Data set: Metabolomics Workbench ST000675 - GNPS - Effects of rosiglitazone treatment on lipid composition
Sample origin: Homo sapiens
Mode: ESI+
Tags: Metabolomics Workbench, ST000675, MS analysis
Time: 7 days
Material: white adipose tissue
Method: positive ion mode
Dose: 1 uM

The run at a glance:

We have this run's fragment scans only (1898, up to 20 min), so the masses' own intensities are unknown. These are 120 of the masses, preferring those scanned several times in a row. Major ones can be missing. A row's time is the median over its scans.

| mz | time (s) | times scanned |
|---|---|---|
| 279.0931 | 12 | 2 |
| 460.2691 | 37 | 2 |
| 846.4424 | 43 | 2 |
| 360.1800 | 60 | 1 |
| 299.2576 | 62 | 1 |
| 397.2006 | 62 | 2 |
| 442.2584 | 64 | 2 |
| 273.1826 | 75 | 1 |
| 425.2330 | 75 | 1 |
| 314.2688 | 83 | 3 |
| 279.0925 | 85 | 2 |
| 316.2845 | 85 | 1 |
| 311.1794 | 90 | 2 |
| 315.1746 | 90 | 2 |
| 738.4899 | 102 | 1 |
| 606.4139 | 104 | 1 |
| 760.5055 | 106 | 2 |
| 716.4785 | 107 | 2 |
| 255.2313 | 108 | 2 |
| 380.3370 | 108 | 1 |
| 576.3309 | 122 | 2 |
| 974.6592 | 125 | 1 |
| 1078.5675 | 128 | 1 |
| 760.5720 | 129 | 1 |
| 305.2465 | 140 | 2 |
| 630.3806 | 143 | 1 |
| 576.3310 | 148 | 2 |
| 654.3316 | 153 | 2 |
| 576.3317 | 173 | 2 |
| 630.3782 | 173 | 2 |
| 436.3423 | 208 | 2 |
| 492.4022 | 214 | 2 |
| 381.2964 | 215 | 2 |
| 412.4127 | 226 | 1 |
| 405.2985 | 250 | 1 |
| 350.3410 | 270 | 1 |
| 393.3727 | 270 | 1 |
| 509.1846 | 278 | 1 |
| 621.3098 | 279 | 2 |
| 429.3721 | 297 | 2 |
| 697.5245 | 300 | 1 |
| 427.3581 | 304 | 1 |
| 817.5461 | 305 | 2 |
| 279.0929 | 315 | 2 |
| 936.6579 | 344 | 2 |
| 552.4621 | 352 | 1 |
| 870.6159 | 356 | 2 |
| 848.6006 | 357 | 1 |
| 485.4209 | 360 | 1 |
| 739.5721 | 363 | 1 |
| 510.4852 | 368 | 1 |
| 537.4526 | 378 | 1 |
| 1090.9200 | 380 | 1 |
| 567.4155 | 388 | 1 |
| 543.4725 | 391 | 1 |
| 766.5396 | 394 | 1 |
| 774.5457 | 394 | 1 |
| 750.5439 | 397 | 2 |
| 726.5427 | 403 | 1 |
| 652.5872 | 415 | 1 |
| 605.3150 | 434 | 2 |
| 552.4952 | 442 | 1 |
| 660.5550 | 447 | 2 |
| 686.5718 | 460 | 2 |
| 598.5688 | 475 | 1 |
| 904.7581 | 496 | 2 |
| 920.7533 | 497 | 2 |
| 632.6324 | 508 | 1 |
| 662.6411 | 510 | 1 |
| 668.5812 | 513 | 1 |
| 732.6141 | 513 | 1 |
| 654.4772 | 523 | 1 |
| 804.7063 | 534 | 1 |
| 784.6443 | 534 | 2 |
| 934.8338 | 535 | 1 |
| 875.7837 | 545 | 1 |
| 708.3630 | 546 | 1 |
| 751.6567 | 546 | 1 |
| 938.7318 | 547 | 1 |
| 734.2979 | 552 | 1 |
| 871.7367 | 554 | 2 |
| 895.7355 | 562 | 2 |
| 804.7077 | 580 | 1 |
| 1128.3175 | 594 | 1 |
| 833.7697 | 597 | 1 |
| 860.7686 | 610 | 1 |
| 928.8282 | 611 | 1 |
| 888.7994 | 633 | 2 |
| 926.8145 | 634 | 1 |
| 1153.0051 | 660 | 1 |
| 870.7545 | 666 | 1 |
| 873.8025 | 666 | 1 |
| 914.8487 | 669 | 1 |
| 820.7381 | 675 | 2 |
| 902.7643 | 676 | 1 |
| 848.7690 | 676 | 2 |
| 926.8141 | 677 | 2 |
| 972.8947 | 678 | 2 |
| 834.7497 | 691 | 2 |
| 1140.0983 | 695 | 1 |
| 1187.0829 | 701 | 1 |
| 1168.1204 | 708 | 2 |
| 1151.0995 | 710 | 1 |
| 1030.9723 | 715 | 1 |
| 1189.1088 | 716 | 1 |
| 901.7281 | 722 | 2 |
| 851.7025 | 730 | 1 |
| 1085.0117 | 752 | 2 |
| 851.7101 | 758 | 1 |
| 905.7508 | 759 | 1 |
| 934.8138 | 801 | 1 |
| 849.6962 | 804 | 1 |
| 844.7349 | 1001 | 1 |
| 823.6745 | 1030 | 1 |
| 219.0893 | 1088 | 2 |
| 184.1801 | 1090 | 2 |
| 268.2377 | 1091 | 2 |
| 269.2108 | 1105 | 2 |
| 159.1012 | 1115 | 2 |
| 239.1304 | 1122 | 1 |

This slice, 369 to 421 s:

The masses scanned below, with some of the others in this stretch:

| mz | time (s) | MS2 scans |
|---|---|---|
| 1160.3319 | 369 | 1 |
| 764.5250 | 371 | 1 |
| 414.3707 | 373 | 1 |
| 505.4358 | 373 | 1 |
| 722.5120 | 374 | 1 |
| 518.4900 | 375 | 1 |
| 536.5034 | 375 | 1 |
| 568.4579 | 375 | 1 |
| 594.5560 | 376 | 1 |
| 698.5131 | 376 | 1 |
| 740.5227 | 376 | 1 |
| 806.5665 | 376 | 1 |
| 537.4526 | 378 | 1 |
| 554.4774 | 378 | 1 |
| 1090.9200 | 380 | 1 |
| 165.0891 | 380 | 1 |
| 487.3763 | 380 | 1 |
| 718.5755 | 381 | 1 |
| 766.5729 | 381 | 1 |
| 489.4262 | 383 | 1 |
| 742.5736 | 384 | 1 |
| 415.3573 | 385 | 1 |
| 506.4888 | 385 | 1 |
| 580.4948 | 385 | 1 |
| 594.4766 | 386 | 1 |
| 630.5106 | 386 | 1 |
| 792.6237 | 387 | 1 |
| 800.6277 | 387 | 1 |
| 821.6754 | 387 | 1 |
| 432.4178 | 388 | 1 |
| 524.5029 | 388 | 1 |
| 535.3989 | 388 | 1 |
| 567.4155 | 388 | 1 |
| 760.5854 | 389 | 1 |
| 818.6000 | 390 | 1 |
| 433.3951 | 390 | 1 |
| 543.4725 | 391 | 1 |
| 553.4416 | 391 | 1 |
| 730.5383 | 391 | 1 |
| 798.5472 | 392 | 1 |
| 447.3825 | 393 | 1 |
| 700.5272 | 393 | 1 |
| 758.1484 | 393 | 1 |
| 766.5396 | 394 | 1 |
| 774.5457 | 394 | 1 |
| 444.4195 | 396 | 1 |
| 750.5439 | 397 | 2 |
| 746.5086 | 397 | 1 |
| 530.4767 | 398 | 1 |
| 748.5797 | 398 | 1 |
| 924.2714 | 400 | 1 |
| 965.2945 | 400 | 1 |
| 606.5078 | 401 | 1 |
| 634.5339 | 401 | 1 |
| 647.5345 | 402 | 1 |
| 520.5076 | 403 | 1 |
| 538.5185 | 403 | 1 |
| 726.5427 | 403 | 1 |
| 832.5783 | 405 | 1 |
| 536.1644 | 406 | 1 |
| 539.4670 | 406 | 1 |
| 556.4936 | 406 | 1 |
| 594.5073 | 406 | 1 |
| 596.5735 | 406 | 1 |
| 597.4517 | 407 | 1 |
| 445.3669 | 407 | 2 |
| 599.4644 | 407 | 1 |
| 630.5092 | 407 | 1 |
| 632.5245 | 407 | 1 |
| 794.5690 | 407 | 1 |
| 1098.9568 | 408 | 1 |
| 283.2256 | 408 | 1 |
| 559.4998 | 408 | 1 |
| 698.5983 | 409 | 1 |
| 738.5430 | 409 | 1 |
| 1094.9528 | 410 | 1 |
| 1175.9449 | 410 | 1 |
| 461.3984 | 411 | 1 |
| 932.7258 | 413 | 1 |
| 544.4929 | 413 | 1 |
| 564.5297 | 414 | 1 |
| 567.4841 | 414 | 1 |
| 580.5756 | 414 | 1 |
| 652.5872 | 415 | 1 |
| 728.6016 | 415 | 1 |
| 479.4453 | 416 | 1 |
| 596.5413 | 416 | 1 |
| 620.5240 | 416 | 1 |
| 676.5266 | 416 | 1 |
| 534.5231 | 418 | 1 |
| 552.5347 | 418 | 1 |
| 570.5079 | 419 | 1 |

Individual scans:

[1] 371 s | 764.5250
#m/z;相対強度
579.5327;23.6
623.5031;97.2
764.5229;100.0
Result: phosphatidylethanolamine; PE 38:6; C43H74NO8P; [M+H]+.
Annotated peaks: m/z 764.5229 C43H75NO8P+ (precursor); m/z 623.5031 C41H67O4+; m/z 579.5327 C37H71O4+

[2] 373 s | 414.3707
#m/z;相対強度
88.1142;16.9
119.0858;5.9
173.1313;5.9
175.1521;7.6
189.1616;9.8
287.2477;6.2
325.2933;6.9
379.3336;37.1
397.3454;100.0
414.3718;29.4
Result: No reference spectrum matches. Candidate ion formulas, none certain: C23H48N3O3+, score 0.61. Top candidate: [M+H]+ of C23H47N3O3. If C23H48N3O3+: fragments: 397.3454 C23H45N2O3+, 379.3336 C23H43N2O2+, 119.0858 C9H11+. Losses from the precursor: NH3 to 397.3454, H2O + NH3 to 379.3336.

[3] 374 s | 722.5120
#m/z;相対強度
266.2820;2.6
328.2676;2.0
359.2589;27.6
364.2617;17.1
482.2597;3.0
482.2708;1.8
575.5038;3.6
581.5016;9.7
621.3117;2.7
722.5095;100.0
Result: Composition C41H73NO7P+; not identified further. Confidence 1.00.
Annotated peaks: m/z 722.5095 C41H73NO7P+ (precursor); m/z 575.5038 C37H67O4+; m/z 359.2589 C23H35O3+

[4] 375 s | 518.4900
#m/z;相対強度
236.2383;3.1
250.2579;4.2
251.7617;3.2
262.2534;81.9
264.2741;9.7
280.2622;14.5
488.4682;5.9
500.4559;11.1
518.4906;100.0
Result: Ion C34H64NO2+, likely [M+H-H2O]+ of C34H65NO3; structure open. Confidence 0.94.
Annotated peaks: m/z 518.4906 C34H64NO2+ (precursor); m/z 500.4559 C34H60O2+•; m/z 280.2622 C18H34NO+; m/z 262.2534 C18H32N+

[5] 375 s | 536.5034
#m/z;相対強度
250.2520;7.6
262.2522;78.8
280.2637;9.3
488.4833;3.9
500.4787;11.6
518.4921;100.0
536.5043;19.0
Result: Elutes with scan 4, and together they fit one molecule, C34H65NO3, as [M+H-H2O]+ there and [M+H]+ here. So this ion is probably C34H66NO3+.
Annotated peaks: m/z 536.5043 C34H66NO3+ (precursor); m/z 518.4921 C34H64NO2+; m/z 280.2637 C18H34NO+; m/z 262.2522 C18H32N+; m/z 250.2520 C17H32N+

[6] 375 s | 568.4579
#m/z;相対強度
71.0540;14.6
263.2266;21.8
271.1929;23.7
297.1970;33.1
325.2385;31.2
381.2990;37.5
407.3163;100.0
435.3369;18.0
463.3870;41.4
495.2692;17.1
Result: Ion formula probably C33H62NO6+. This scan alone may not settle the call. Confidence 0.87.
Annotated peaks: m/z 435.3369 C26H45NO4+•; m/z 407.3163 C25H43O4+; m/z 381.2990 C23H41O4+; m/z 325.2385 C19H33O4+; m/z 271.1929 C18H25NO+•

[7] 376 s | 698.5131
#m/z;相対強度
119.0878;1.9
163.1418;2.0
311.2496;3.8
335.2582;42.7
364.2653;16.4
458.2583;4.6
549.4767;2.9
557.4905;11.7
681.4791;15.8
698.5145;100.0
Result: Ion C39H73NO7P+, likely [M+H]+ of C39H72NO7P; structure open. Confidence 0.95. Class: Glycerophospholipids.
Annotated peaks: m/z 698.5145 C39H73NO7P+ (precursor); m/z 557.4905 C37H65O3+; m/z 364.2653 C25H34NO+; m/z 335.2582 C21H35O3+

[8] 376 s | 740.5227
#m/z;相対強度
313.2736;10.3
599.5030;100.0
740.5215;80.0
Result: Composition C41H75NO8P+; not identified further. Confidence 1.00.
Annotated peaks: m/z 740.5215 C41H75NO8P+ (precursor); m/z 599.5030 C39H67O4+; m/z 313.2736 C19H37O3+

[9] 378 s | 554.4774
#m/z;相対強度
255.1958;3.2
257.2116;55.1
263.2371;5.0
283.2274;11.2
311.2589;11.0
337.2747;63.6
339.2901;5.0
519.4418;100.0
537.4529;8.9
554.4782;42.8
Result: diacylglycerol; DG 12:0_18:2; C33H60O5; [M+NH4]+. Chain lengths come from the fragments; sn-positions and double-bond positions are open.
Annotated peaks: m/z 554.4782 C33H64NO5+ (precursor); m/z 537.4529 C33H61O5+; m/z 519.4418 C33H59O4+; m/z 339.2901 C21H39O3+; m/z 337.2747 C21H37O3+; m/z 311.2589 C19H35O3+; m/z 283.2274 C17H31O3+; m/z 263.2371 C18H31O+; m/z 257.2116 C15H29O3+

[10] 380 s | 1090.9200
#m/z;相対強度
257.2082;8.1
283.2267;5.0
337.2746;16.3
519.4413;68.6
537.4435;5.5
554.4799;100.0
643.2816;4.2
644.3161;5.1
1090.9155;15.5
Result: Comes out with scan 9, and together they fit one molecule, C33H60O5, as [M+NH4]+ there and [2M+NH4]+ here. The ion is then C66H124NO10+.

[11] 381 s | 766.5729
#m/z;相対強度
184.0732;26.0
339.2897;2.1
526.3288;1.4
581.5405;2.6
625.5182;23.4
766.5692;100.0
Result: ether phosphatidylcholine; PC O-36:5; C44H80NO7P; [M+H]+. Sum composition; the individual chains are not resolved.
Annotated peaks: m/z 766.5692 C44H81NO7P+ (precursor); m/z 526.3288 C28H49NO6P+; m/z 339.2897 C21H39O3+; m/z 184.0732 C5H15NO4P+

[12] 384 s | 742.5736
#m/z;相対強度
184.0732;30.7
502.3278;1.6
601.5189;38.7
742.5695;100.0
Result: ether phosphatidylcholine; PC O-34:3; C42H80NO7P; [M+H]+.
Annotated peaks: m/z 742.5695 C42H81NO7P+ (precursor); m/z 601.5189 C39H69O4+; m/z 502.3278 C26H49NO6P+; m/z 184.0732 C5H15NO4P+

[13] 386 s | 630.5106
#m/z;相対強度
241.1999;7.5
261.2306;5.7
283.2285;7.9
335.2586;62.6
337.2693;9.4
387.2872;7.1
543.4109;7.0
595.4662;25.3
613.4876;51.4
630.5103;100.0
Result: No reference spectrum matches. No formula scored well. Losses from the precursor: NH3 to 613.4876.

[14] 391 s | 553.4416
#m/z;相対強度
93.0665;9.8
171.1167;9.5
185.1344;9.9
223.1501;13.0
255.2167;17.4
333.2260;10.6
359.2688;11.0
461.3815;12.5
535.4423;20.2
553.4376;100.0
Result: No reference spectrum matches. No formula scored well. Small ions: 171.1167 C13H15+.

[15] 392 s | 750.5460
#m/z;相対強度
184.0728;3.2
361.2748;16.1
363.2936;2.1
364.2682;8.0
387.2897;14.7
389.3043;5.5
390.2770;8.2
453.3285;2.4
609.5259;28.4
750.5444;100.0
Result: Composition C43H77NO7P+; not identified further. Confidence 1.00.
Annotated peaks: m/z 750.5444 C43H77NO7P+ (precursor); m/z 609.5259 C41H69O3+; m/z 389.3043 C25H41O3+; m/z 387.2897 C25H39O3+; m/z 361.2748 C23H37O3+; m/z 184.0728 C5H15NO4P+

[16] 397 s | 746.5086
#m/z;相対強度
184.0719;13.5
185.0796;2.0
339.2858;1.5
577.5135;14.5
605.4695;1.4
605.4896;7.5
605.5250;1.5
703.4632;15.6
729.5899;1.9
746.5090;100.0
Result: Ion formula probably C41H74NNaO7P+. Confidence 0.74.
Annotated peaks: m/z 746.5090 C41H74NNaO7P+ (precursor); m/z 703.4632 C39H69NaO7P+; m/z 605.4896 C39H66NaO3+; m/z 339.2858 C19H40NaO3+; m/z 185.0796 C7H14NaO4+

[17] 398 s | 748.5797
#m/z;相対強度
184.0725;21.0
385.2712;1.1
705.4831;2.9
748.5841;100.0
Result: [M+H]+ of PC 33:0, C41H82NO8P (rule-based lipid annotation).
Annotated peaks: m/z 748.5841 C41H83NO8P+ (precursor); m/z 385.2712 C18H42O6P+; m/z 184.0725 C5H15NO4P+

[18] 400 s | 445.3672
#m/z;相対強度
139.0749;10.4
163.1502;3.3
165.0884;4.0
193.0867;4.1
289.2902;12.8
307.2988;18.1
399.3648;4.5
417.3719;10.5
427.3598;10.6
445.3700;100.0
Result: Composition C29H49O3+; not identified further. Confidence 0.98.
Annotated peaks: m/z 445.3700 C29H49O3+ (precursor); m/z 427.3598 C29H47O2+; m/z 417.3719 C28H49O2+; m/z 399.3648 C28H47O+; m/z 307.2988 C21H39O+; m/z 289.2902 C21H37+; m/z 193.0867 C11H13O3+; m/z 139.0749 C8H11O2+

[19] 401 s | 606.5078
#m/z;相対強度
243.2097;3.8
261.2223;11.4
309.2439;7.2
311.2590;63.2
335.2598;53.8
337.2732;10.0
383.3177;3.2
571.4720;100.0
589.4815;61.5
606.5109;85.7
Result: Level 3: DG 16:1_18:3 | C37H64O5 | [M+NH4]+. Chain lengths come from the fragments; sn-positions and double-bond positions are open.
Annotated peaks: m/z 606.5109 C37H68NO5+ (precursor); m/z 589.4815 C37H65O5+; m/z 571.4720 C37H63O4+; m/z 337.2732 C21H37O3+; m/z 335.2598 C21H35O3+; m/z 311.2590 C19H35O3+; m/z 309.2439 C19H33O3+; m/z 261.2223 C18H29O+

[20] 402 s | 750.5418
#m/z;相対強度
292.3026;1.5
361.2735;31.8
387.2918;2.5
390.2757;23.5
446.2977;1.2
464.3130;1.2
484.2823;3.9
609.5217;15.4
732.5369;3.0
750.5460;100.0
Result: Ion C43H77NO7P+, likely [M+H]+ of C43H76NO7P; structure open. Confidence 0.99. Class: Glycerophospholipids.
Annotated peaks: m/z 750.5460 C43H77NO7P+ (precursor); m/z 732.5369 C43H75NO6P+; m/z 484.2823 C25H43NO6P+; m/z 390.2757 C20H41NO4P+; m/z 361.2735 C23H37O3+

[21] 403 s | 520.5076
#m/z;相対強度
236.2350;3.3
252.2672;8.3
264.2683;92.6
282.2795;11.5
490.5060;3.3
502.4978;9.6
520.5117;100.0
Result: Composition C34H66NO2+; not identified further. Confidence 1.00. Class: Sphingolipids.
Annotated peaks: m/z 520.5117 C34H66NO2+ (precursor); m/z 502.4978 C34H64NO+; m/z 282.2795 C18H36NO+; m/z 264.2683 C18H34N+; m/z 252.2672 C17H34N+

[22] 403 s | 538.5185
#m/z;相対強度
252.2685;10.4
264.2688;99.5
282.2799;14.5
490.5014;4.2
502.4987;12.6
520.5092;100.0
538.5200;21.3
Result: Fragments are those of a ceramide. Mass fits Cer 18:1;O2/16:0, C34H67NO3, as [M+H]+. Double-bond positions are not determined.
Annotated peaks: m/z 538.5200 C34H68NO3+ (precursor); m/z 520.5092 C34H66NO2+; m/z 502.4987 C34H64NO+; m/z 490.5014 C33H64NO+; m/z 282.2799 C18H36NO+; m/z 264.2688 C18H34N+; m/z 252.2685 C17H34N+

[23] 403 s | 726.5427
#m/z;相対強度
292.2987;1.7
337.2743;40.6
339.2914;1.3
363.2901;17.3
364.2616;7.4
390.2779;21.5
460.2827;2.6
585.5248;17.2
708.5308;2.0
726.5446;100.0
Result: Lipid PE O-36:4 (C41H76NO7P, [M+H]+); chains and positions are not fixed. Confidence 0.97.
Annotated peaks: m/z 726.5446 C41H77NO7P+ (precursor); m/z 708.5308 C41H75NO6P+; m/z 585.5248 C39H69O3+; m/z 460.2827 C23H43NO6P+; m/z 363.2901 C23H39O3+; m/z 337.2743 C21H37O3+; m/z 292.2987 C20H38N+

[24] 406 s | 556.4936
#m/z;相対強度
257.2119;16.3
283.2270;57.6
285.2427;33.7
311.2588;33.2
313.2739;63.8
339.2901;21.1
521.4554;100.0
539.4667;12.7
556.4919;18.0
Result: Lipid: DG 30:1 (C33H62O5, [M+NH4]+).
Annotated peaks: m/z 556.4919 C33H66NO5+ (precursor); m/z 539.4667 C33H63O5+; m/z 521.4554 C33H61O4+; m/z 339.2901 C21H39O3+; m/z 313.2739 C19H37O3+; m/z 311.2588 C19H35O3+; m/z 285.2427 C17H33O3+; m/z 283.2270 C17H31O3+; m/z 257.2119 C15H29O3+

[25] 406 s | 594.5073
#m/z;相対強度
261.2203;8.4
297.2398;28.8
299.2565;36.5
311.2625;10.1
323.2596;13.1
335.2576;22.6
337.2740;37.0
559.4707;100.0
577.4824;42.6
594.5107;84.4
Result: Lipid: DG 33:3 (C36H64O5, [M+NH4]+). Sum composition; the individual chains are not resolved.
Annotated peaks: m/z 594.5107 C36H68NO5+ (precursor); m/z 577.4824 C36H65O5+; m/z 559.4707 C36H63O4+; m/z 337.2740 C21H37O3+; m/z 335.2576 C21H35O3+; m/z 323.2596 C20H35O3+; m/z 311.2625 C22H33N+•; m/z 299.2565 C18H35O3+; m/z 261.2203 C18H29O+

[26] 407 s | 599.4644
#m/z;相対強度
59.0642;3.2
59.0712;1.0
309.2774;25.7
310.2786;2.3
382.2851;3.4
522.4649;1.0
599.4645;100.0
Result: Appears at about the same time as scan 25, and the two masses fit one molecule, C36H64O5, as [M+NH4]+ there and [M+Na]+ here. That would make the ion C36H64NaO5+.
Annotated peaks: m/z 599.4645 C36H64NaO5+ (precursor); m/z 382.2851 C24H39NaO2+•

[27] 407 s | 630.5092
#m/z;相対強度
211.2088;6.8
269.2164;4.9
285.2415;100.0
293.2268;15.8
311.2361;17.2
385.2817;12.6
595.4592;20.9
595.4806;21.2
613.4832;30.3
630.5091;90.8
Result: Composition C39H68NO5+; not identified further. Confidence 1.00.
Annotated peaks: m/z 630.5091 C39H68NO5+ (precursor); m/z 613.4832 C39H65O5+; m/z 311.2361 C22H31O+; m/z 293.2268 C22H29+; m/z 285.2415 C17H33O3+

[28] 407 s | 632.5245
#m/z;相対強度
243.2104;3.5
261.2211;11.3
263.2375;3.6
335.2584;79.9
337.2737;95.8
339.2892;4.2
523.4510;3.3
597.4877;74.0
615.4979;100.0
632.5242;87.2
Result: Fragments are those of a diacylglycerol. Mass fits DG 18:2_18:3, C39H66O5, as [M+NH4]+. Chain lengths come from the fragments; sn-positions and double-bond positions are open.
Annotated peaks: m/z 632.5242 C39H70NO5+ (precursor); m/z 615.4979 C39H67O5+; m/z 597.4877 C39H65O4+; m/z 339.2892 C21H39O3+; m/z 337.2737 C21H37O3+; m/z 335.2584 C21H35O3+; m/z 261.2211 C18H29O+

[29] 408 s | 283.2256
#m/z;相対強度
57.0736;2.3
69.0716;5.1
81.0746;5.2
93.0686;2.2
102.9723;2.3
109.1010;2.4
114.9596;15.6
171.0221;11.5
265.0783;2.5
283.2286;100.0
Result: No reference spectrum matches. No formula scored well. Small ions: 109.1010 C8H13+.

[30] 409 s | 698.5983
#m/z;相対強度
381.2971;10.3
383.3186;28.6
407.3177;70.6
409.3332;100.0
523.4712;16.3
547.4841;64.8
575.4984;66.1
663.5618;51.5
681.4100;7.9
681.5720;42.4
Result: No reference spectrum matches. No formula scored well. Losses from the precursor: NH3 to 681.5720, H2O + NH3 to 663.5618.

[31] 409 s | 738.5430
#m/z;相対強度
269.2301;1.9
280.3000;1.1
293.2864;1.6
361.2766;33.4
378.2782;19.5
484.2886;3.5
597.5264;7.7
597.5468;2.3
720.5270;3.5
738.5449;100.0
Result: Ion C42H77NO7P+, likely [M+H]+ of C42H76NO7P; structure open. Confidence 0.99.
Annotated peaks: m/z 738.5449 C42H77NO7P+ (precursor); m/z 597.5264 C40H69O3+

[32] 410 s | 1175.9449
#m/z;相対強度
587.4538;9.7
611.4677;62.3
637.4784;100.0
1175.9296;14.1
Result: Composition C72H128NaO10+; not identified further. Another ion of the same compound would help confirm this. Much of the strong signal is not assigned to this ion.

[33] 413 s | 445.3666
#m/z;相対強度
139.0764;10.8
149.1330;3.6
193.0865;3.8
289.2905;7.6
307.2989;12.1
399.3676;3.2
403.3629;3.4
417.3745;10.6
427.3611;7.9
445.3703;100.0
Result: Composition C29H49O3+; not identified further. Confidence 0.98.
Annotated peaks: m/z 445.3703 C29H49O3+ (precursor); m/z 417.3745 C28H49O2+; m/z 307.2989 C21H39O+; m/z 289.2905 C21H37+; m/z 193.0865 C11H13O3+; m/z 149.1330 C11H17+; m/z 139.0764 C8H11O2+

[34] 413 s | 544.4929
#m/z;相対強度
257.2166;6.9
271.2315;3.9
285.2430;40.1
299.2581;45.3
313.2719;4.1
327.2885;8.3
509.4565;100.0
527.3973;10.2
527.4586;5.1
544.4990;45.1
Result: The fragments point to diacylglycerol: DG 14:0_15:0, C32H62O5, [M+NH4]+.
Annotated peaks: m/z 544.4990 C32H66NO5+ (precursor); m/z 509.4565 C32H61O4+; m/z 327.2885 C20H39O3+; m/z 313.2719 C19H37O3+; m/z 299.2581 C18H35O3+; m/z 285.2430 C17H33O3+

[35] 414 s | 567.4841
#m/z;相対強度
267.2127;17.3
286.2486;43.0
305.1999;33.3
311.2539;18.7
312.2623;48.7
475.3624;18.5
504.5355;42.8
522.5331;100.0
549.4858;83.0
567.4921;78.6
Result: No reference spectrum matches. No formula scored well.

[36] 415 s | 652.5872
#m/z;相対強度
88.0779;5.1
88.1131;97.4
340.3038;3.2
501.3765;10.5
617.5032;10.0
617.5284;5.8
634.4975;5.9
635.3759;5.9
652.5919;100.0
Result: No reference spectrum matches. Candidate ion formulas, none certain: C40H78NO5+, score 0.25. Small ions: 88.1131 C5H14N+.

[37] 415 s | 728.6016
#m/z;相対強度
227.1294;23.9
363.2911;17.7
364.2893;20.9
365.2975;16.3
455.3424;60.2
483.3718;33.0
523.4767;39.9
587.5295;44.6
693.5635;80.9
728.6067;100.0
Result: Ion formula probably C42H82NO8+. This scan alone may not settle the call.

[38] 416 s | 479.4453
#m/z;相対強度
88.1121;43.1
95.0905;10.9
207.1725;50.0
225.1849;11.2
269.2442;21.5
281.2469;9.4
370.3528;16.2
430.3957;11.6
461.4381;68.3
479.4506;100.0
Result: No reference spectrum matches. No formula scored well. Losses from the precursor: H2O to 461.4381. Small ions: 88.1121 C5H14N+.

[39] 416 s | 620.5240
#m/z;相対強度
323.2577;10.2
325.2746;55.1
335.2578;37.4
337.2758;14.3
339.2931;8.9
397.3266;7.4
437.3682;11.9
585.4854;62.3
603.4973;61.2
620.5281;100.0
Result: Fragments are those of a diacylglycerol. Mass fits DG 17:1_18:3, C38H66O5, as [M+NH4]+.
Annotated peaks: m/z 620.5281 C38H70NO5+ (precursor); m/z 603.4973 C38H67O5+; m/z 585.4854 C38H65O4+; m/z 339.2931 C24H37N+•; m/z 337.2758 C21H37O3+; m/z 335.2578 C21H35O3+; m/z 325.2746 C20H37O3+; m/z 323.2577 C20H35O3+

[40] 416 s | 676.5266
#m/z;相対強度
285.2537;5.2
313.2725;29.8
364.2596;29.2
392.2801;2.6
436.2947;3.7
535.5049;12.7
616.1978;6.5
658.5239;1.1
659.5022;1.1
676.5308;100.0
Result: Tentatively the lipid PE O-32:1 (C37H74NO7P, [M+H]+). Confidence 0.59.
Annotated peaks: m/z 676.5308 C37H75NO7P+ (precursor); m/z 364.2596 C18H39NO4P+; m/z 313.2725 C19H37O3+

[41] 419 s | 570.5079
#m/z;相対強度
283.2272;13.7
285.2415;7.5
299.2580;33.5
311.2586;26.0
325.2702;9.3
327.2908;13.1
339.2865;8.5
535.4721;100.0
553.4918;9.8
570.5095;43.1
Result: diacylglycerol; DG 31:1; C34H64O5; [M+NH4]+. Sum composition; the individual chains are not resolved.
Annotated peaks: m/z 570.5095 C34H68NO5+ (precursor); m/z 535.4721 C34H63O4+; m/z 327.2908 C20H39O3+; m/z 311.2586 C19H35O3+; m/z 299.2580 C18H35O3+; m/z 285.2415 C17H33O3+; m/z 283.2272 C17H31O3+

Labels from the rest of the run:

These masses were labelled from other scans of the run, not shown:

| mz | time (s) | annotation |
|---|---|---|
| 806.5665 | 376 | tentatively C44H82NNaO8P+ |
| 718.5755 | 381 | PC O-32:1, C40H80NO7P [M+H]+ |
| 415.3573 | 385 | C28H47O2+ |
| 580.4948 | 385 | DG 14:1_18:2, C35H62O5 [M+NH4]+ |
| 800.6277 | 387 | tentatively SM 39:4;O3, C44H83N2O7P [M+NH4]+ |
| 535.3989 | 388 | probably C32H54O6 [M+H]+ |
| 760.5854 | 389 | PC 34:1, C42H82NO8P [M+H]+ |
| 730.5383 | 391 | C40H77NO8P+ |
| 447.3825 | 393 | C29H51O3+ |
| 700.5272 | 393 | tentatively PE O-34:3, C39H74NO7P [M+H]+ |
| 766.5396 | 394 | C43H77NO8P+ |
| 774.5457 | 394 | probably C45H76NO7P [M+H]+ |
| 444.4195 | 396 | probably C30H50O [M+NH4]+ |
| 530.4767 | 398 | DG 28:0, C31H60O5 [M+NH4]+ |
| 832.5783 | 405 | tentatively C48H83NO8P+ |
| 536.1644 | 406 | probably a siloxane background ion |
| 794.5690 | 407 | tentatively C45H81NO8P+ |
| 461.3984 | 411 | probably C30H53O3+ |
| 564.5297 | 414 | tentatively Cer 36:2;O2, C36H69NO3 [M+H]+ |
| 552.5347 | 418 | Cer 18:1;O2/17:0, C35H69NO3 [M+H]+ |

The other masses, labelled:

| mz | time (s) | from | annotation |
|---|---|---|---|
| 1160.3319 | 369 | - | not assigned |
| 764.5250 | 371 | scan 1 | PE 38:6, C43H74NO8P [M+H]+ |
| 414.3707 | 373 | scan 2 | not assigned |
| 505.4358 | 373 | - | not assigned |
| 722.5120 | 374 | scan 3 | C41H73NO7P+ |
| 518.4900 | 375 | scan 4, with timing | probably [M+H-H2O]+ of the molecule that gives 536.5034 (C34H65NO3) |
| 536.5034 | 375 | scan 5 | probably C34H65NO3 [M+H]+ |
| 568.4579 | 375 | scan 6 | tentatively C33H62NO6+ |
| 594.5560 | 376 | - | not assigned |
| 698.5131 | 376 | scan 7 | probably C39H72NO7P [M+H]+ |
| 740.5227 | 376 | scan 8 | C41H75NO8P+ |
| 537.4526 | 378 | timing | probably [M+H]+ of the molecule that gives 554.4774 (DG 12:0_18:2) |
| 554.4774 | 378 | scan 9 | DG 12:0_18:2, C33H60O5 [M+NH4]+ |
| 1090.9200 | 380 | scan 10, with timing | probably [2M+NH4]+ of the molecule that gives 554.4774 (DG 12:0_18:2) |
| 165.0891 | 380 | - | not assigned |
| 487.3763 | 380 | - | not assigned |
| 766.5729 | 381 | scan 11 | PC O-36:5, C44H80NO7P [M+H]+ |
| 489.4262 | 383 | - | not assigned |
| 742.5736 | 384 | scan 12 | PC O-34:3, C42H80NO7P [M+H]+ |
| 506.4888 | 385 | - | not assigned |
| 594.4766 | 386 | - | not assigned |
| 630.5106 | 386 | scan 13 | not assigned |
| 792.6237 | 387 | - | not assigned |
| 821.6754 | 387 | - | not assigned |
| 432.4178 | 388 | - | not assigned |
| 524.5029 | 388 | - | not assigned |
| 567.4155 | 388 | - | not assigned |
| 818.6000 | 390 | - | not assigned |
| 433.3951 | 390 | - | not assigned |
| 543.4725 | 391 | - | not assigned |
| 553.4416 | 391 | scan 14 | not assigned |
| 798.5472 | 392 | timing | probably [M+K]+ of the molecule that gives 760.5854 (PC 34:1) |
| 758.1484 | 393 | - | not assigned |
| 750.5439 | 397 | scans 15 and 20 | probably C43H76NO7P [M+H]+ |
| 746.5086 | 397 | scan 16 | tentatively C41H74NNaO7P+ |
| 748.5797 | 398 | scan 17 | PC 33:0, C41H82NO8P [M+H]+ |
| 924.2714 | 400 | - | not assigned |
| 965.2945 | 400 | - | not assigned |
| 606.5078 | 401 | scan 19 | DG 16:1_18:3, C37H64O5 [M+NH4]+ |
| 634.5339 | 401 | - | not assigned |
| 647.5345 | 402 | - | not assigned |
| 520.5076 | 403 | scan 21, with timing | probably [M+H-H2O]+ of the molecule that gives 538.5185 (Cer 18:1;O2/16:0) |
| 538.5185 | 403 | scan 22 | Cer 18:1;O2/16:0, C34H67NO3 [M+H]+ |
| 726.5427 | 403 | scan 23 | PE O-36:4, C41H76NO7P [M+H]+ |
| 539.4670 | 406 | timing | probably [M+H]+ of the molecule that gives 556.4936 (DG 30:1) |
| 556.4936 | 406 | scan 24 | DG 30:1, C33H62O5 [M+NH4]+ |
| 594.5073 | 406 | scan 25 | DG 33:3, C36H64O5 [M+NH4]+ |
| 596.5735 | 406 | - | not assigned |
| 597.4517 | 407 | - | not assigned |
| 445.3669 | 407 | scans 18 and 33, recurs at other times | C29H49O3+ (perhaps background, or a peak's tail) |
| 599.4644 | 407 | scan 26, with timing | probably [M+Na]+ of the molecule that gives 594.5073 (DG 33:3) |
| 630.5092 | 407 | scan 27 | C39H68NO5+ |
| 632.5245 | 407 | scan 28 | DG 18:2_18:3, C39H66O5 [M+NH4]+ |
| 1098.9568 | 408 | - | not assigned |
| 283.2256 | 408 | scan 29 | not assigned |
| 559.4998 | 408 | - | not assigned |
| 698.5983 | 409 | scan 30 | not assigned |
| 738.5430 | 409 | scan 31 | probably C42H76NO7P [M+H]+ |
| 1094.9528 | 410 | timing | probably [2M+NH4]+ of the molecule that gives 556.4936 (DG 30:1) |
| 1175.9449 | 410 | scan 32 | probably C72H128NaO10+ (the spectrum may be mixed) |
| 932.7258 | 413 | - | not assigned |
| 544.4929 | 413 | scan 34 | DG 14:0_15:0, C32H62O5 [M+NH4]+ |
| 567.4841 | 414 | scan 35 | not assigned |
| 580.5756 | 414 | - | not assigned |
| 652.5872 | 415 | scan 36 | not assigned |
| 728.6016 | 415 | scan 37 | tentatively C42H82NO8+ |
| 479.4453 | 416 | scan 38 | not assigned |
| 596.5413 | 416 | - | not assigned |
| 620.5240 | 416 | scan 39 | DG 17:1_18:3, C38H66O5 [M+NH4]+ |
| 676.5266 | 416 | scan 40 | tentatively PE O-32:1, C37H74NO7P [M+H]+ |
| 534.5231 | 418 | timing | probably [M+H-H2O]+ of the molecule that gives 552.5347 (Cer 18:1;O2/17:0) |
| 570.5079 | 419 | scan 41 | DG 31:1, C34H64O5 [M+NH4]+ |

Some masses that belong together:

- At 375 s, 2 masses probably come from one molecule, C34H65NO3: 536.5034 [M+H]+ and 518.4900 [M+H-H2O]+.
- At 378 s, 3 masses probably come from one molecule, DG 12:0_18:2 (C33H60O5): 554.4774 [M+NH4]+, 537.4526 [M+H]+ and 1090.9200 [2M+NH4]+.
- At 389 s, 2 masses probably come from one molecule, PC 34:1 (C42H82NO8P): 760.5854 [M+H]+ and 798.5472 [M+K]+.
- At 403 s, 2 masses probably come from one molecule, Cer 18:1;O2/16:0 (C34H67NO3): 538.5185 [M+H]+ and 520.5076 [M+H-H2O]+.
- At 406 s, 3 masses probably come from one molecule, DG 30:1 (C33H62O5): 556.4936 [M+NH4]+, 539.4670 [M+H]+ and 1094.9528 [2M+NH4]+.
- At 406 s, 2 masses probably come from one molecule, DG 33:3 (C36H64O5): 594.5073 [M+NH4]+ and 599.4644 [M+Na]+.
- At 418 s, 2 masses probably come from one molecule, Cer 18:1;O2/17:0 (C35H69NO3): 552.5347 [M+H]+ and 534.5231 [M+H-H2O]+.